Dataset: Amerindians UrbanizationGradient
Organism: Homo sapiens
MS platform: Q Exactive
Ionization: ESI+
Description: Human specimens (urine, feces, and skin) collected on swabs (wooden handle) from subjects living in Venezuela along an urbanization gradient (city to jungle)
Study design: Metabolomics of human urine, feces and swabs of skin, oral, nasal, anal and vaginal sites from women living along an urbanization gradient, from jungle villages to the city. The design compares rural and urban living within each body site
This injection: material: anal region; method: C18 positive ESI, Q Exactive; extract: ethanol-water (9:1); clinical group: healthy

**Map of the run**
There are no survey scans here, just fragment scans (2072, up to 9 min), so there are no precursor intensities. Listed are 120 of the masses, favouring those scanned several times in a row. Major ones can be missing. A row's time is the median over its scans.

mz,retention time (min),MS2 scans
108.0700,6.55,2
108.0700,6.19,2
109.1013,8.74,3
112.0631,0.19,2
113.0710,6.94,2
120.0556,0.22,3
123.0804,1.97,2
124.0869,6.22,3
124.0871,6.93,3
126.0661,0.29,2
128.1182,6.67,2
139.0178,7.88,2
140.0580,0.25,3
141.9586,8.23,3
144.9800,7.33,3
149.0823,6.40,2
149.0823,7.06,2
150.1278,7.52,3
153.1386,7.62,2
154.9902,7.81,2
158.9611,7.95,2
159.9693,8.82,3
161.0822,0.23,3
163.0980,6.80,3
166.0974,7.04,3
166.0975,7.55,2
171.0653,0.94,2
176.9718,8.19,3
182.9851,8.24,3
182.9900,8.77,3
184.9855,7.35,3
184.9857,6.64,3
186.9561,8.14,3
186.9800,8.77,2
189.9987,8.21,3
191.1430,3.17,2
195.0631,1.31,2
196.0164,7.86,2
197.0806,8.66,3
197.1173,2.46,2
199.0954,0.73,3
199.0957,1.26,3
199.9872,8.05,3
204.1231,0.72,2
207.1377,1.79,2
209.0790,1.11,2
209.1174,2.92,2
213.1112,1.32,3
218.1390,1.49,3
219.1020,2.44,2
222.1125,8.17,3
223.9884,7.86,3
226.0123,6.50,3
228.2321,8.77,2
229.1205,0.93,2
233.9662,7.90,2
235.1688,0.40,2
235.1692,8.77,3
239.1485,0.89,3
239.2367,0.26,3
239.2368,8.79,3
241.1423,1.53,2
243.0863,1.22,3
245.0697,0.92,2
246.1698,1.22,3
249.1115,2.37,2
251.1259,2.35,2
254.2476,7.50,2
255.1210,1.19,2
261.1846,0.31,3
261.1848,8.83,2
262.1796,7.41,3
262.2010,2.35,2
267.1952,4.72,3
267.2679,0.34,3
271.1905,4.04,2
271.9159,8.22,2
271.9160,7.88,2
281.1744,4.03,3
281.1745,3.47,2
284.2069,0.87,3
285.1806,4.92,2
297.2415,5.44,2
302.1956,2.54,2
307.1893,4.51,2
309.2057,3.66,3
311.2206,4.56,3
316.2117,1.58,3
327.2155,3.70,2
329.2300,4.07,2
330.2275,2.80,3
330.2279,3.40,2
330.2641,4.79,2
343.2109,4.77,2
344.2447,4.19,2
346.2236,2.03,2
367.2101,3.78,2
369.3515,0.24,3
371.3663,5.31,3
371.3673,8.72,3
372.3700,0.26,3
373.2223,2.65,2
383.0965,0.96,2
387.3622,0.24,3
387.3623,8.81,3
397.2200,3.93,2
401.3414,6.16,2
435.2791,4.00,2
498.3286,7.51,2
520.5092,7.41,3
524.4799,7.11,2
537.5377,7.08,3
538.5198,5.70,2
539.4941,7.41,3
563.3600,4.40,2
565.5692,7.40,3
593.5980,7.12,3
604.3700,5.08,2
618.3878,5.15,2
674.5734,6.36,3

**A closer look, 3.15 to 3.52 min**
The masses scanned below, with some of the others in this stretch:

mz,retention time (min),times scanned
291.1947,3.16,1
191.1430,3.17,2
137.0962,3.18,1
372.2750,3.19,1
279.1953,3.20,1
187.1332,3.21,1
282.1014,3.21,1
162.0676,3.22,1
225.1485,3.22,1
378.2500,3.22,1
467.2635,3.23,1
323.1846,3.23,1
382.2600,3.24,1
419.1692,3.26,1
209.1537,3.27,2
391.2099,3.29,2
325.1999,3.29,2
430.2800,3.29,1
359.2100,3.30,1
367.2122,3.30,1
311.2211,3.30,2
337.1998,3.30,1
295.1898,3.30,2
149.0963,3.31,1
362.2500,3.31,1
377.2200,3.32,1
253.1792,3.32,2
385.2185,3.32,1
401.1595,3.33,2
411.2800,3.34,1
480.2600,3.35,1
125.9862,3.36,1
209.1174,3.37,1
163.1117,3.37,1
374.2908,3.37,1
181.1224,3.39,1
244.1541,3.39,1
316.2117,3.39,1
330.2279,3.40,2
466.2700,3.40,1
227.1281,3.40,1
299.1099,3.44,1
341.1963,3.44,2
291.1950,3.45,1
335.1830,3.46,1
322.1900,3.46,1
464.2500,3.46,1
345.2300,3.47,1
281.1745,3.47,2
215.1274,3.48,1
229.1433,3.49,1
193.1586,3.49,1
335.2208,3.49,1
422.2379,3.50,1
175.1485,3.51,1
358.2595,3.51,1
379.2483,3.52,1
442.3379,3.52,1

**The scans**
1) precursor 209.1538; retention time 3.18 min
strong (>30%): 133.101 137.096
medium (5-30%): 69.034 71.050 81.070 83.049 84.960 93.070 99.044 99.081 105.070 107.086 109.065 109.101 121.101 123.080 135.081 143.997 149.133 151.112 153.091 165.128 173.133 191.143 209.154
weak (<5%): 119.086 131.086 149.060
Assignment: Assigned product ions: 137.096 C9H13O+, 135.081 C9H11O+, 107.086 C8H11+. The ion is C13H21O2+.

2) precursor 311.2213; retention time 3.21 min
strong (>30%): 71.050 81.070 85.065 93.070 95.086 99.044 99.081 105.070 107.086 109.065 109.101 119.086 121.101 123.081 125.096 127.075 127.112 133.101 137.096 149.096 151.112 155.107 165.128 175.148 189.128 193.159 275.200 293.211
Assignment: Fragments: 127.112 C8H15O+, 107.086 C8H11+. The ion is C18H31O4+.

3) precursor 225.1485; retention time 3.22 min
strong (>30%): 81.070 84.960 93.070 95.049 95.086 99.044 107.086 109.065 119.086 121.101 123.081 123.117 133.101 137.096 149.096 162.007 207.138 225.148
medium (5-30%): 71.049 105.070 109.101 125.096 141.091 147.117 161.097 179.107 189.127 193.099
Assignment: Peaks explained: 207.138 C13H19O2+, 149.096 C10H13O+, 99.044 C5H7O2+. The ion is C13H21O3+.

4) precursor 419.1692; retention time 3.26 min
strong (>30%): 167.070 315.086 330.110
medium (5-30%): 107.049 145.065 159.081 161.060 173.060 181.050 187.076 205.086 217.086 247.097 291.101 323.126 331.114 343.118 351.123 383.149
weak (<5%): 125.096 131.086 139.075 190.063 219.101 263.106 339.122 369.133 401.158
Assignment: Level 3: C22H26O8 | [M+H]+ | syringaresinol or isomer | COc1cc(C2OCC3C(c4cc(OC)c(O)c(OC)c4)OCC23)cc(OC)c1O

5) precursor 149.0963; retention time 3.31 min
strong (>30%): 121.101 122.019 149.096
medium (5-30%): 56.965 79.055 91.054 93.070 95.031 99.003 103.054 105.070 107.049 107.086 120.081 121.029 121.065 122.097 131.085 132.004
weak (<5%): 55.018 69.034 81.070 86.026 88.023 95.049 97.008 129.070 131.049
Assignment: Neutral losses: H2O to 131.085, C2H4 to 121.065, C2H2O to 107.086, C3H6 to 107.049. Low-mass fragments fit 131.085 C10H11+, 107.086 C8H11+, 105.070 C8H9+, 93.070 C7H9+, 91.054 C7H7+. Possible markers: 91.054 (benzyl or tropylium).

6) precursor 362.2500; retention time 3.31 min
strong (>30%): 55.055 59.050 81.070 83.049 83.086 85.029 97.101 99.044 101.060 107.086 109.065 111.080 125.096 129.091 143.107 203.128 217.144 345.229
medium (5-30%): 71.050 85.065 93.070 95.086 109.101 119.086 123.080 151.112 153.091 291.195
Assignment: Low-mass fragments fit 107.086 C8H11+, 85.029 C4H5O2+, 83.086 C6H11+, 83.049 C5H7O+, 55.055 C4H7+.

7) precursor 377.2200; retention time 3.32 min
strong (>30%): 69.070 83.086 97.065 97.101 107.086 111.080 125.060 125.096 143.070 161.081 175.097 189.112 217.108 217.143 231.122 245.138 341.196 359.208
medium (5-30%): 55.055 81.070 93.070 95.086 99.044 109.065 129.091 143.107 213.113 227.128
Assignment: Low-mass fragments fit 107.086 C8H11+, 97.101 C7H13+, 83.086 C6H11+, 69.070 C5H9+, 55.055 C4H7+. Candidate ion formulas, none certain: C17H34N2O5P+ 0.46; C19H29N4O4+ 0.11.

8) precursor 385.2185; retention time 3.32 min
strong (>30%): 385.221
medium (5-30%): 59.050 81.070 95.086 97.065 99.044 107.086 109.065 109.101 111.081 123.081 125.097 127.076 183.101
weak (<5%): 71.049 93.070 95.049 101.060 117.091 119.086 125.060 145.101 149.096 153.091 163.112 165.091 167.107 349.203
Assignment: Best ion formula, uncertain: C18H34NaO7+. This ion alone may not settle the call.

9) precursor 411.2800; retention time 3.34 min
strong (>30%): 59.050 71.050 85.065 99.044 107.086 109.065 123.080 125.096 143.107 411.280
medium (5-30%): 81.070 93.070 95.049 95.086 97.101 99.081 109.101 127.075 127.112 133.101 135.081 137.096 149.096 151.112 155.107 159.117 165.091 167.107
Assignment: Low-mass fragments fit 109.065 C7H9O+, 107.086 C8H11+, 99.044 C5H7O2+, 85.065 C5H9O+, 59.050 C3H7O+.

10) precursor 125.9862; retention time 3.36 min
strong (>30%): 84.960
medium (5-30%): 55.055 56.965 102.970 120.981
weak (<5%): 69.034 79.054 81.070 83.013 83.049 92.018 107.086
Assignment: Probably not a sample metabolite as such: calcium adduct ion, CaC3H4NO2+.

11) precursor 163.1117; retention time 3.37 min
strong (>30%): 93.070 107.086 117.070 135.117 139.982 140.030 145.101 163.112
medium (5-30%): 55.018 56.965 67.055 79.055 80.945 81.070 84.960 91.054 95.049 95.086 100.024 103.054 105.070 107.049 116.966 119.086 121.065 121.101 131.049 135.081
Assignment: Neutral losses: H2O to 145.101, CO to 135.117, C3H6 to 121.065, C2H6O to 117.070. Assigned product ions: 145.101 C11H13+, 135.117 C10H15+, 107.086 C8H11+, 93.070 C7H9+. The ion is C11H15O+.

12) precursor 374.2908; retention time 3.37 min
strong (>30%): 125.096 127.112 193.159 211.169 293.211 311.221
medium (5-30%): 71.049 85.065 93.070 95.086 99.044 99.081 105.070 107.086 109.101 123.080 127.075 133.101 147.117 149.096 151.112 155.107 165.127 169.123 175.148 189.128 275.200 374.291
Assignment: Best ion formula, uncertain: C20H40NO5+. This scan alone may not settle the call.

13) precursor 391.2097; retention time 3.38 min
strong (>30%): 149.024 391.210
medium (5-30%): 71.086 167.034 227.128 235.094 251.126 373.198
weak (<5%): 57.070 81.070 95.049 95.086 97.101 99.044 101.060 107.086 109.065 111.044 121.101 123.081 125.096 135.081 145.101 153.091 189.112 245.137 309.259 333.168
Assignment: Neutral losses: H2O to 373.198. Fragments: 251.126 C12H20NaO4+, 235.094 C11H16NaO4+, 149.024 C8H5O3+, 71.086 C5H11+. Ion C20H32NaO6+, likely [M+Na]+ of C20H32O6; structure open.

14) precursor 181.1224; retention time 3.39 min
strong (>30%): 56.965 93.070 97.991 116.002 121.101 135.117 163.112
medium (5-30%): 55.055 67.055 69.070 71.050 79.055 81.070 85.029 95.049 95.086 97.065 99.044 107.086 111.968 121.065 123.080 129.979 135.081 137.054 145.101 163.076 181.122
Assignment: Neutral losses: H2O to 163.112, 2 H2O to 145.101, CH2O2 to 135.117, C2H6O to 135.081. Assigned ions: 163.112 C11H15O+, 135.117 C10H15+. The ion is C11H17O2+.

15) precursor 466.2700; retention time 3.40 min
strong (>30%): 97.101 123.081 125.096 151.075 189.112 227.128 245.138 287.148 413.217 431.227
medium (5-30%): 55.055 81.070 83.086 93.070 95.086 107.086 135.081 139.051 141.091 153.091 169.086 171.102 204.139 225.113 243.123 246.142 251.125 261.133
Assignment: Best ion formula, uncertain: C27H36N3O4+. This ion alone may not settle the call.

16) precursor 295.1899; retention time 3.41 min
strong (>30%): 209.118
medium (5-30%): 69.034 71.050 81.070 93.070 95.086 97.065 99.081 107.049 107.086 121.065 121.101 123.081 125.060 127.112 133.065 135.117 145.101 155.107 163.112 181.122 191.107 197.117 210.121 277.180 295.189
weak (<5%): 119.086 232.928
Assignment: Peaks explained: 209.118 C12H17O3+, 125.060 C7H9O2+. Ion C17H27O4+, likely [M+H]+ of C17H26O4; structure open.

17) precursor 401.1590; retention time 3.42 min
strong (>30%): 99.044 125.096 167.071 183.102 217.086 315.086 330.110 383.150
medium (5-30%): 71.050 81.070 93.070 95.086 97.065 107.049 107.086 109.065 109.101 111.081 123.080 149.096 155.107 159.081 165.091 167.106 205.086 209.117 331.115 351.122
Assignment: Appears at about the same time as scan 4, and together they fit one molecule, C22H26O8, as [M+H]+ there and [M+H-H2O]+ here. So this ion is probably C22H25O7+.

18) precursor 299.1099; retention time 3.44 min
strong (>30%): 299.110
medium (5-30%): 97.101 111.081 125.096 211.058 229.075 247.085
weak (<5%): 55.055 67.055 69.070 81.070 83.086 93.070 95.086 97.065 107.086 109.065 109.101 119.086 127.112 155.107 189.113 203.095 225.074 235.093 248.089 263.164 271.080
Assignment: Neutral losses: C2H4 to 271.080. Fragments: 211.058 C8H12NaO5+, 111.081 C7H11O+. Best ion formula, uncertain: C12H20NaO7+.

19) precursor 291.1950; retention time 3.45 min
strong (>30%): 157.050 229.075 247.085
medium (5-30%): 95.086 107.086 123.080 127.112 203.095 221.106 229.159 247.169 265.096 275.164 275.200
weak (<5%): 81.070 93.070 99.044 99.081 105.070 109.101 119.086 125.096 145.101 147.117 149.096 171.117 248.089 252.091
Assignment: Fragments: 247.169 C16H23O2+, 229.159 C16H21O+, 107.086 C8H11+. Ion C18H27O3+, likely [M+H]+ of C18H26O3; structure open. Much of the strong signal is not assigned to this ion.

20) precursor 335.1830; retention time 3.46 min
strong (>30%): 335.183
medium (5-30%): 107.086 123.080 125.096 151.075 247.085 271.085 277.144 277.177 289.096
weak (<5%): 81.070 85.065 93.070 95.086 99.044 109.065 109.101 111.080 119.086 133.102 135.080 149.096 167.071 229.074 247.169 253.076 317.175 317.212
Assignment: Ion C17H28NaO5+, likely [M+Na]+ of C17H28O5; structure open. This ion alone may not settle the call.

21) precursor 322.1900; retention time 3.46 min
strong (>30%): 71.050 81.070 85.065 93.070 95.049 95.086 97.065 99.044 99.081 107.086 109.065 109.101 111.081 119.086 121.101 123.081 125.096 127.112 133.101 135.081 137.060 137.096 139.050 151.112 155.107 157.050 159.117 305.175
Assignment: Low-mass fragments fit 109.065 C7H9O+, 107.086 C8H11+, 95.086 C7H11+, 93.070 C7H9+, 81.070 C6H9+.

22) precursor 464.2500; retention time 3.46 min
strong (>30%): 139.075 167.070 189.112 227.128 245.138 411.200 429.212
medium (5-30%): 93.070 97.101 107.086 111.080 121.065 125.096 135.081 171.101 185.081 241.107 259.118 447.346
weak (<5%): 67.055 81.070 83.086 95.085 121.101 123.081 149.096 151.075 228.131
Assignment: Fragments: 227.128 C12H19O4+, 167.070 C9H11O3+, 139.075 C8H11O2+. Best ion formula, uncertain: C21H38NO10+.

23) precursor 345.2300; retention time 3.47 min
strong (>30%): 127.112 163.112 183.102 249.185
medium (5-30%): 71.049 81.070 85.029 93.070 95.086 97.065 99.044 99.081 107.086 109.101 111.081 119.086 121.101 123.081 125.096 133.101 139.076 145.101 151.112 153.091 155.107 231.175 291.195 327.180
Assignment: Low-mass fragments fit 111.081 C7H11O+, 107.086 C8H11+, 95.086 C7H11+, 93.070 C7H9+, 81.070 C6H9+.

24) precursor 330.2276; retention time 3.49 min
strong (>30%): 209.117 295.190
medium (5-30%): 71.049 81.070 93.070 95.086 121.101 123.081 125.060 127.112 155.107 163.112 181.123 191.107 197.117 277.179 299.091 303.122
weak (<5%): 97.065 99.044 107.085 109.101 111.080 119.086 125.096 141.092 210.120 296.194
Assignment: Elutes with scan 20, and the two masses fit one molecule, C17H28O5, as [M+Na]+ there and [M+NH4]+ here. So this ion is probably C17H32NO5+.

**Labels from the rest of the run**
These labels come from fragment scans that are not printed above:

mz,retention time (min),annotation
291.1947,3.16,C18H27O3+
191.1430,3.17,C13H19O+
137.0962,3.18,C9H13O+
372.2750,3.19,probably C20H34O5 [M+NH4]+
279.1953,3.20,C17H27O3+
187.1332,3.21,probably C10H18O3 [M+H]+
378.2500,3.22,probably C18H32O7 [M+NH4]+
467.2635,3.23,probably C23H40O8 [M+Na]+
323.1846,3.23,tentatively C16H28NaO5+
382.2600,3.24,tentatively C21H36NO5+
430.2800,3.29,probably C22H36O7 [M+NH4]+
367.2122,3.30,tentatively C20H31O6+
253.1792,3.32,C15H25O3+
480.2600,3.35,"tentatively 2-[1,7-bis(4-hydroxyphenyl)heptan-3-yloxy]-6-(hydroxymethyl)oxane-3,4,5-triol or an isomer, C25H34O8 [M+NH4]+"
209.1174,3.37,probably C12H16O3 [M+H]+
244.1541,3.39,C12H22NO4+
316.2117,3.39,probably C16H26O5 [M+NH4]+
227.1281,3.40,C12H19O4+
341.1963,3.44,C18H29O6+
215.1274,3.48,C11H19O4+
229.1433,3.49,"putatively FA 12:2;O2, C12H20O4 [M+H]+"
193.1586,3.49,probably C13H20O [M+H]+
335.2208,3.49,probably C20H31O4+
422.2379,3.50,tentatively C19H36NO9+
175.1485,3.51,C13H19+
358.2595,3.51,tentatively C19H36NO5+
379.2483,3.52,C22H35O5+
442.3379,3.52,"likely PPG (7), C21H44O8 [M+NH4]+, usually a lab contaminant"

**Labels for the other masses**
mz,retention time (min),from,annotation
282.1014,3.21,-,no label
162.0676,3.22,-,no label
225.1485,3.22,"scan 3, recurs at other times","C13H21O3+ (perhaps background, or a peak's tail)"
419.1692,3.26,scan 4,"tentatively syringaresinol or an isomer, C22H26O8 [M+H]+"
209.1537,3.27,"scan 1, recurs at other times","C13H21O2+ (perhaps background, or a peak's tail)"
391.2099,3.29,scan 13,probably C20H32O6 [M+Na]+
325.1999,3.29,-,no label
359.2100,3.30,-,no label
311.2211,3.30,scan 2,C18H31O4+
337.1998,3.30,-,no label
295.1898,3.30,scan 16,probably C17H26O4 [M+H]+
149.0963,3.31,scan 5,no label
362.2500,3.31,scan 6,no label
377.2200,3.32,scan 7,no label
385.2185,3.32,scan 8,tentatively C18H34NaO7+
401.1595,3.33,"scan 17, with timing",probably [M+H-H2O]+ of the molecule that gives 419.1692 (tentatively syringaresinol or an isomer)
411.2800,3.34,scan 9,no label
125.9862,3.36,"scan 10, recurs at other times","probably a calcium adduct ion (perhaps background, or a peak's tail)"
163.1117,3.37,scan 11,C11H15O+
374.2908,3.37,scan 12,tentatively C20H40NO5+
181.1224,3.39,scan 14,C11H17O2+
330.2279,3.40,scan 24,probably C17H28O5 [M+NH4]+ (the spectrum may be mixed)
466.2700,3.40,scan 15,tentatively C27H36N3O4+
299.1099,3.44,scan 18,tentatively C12H20NaO7+
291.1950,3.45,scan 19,probably C18H26O3 [M+H]+ (the spectrum may be mixed)
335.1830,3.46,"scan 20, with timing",probably [M+Na]+ of the molecule that gives 330.2279 (C17H28O5)
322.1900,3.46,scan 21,no label
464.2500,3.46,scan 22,tentatively C21H38NO10+
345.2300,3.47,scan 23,no label
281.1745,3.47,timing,probably [M+H-H2O]+ of the molecule that gives 316.2117 (C16H26O5)

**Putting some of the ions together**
- At 3.26 min, 2 masses probably come from one molecule, tentatively syringaresinol or an isomer (C22H26O8): 419.1692 [M+H]+ and 401.1595 [M+H-H2O]+.
- At 3.39 min, 2 masses probably come from one molecule, C16H26O5: 316.2117 [M+NH4]+ and 281.1745 [M+H-H2O]+.
- At 3.40 min, 2 masses probably come from one molecule, C17H28O5: 330.2279 [M+NH4]+ and 335.1830 [M+Na]+.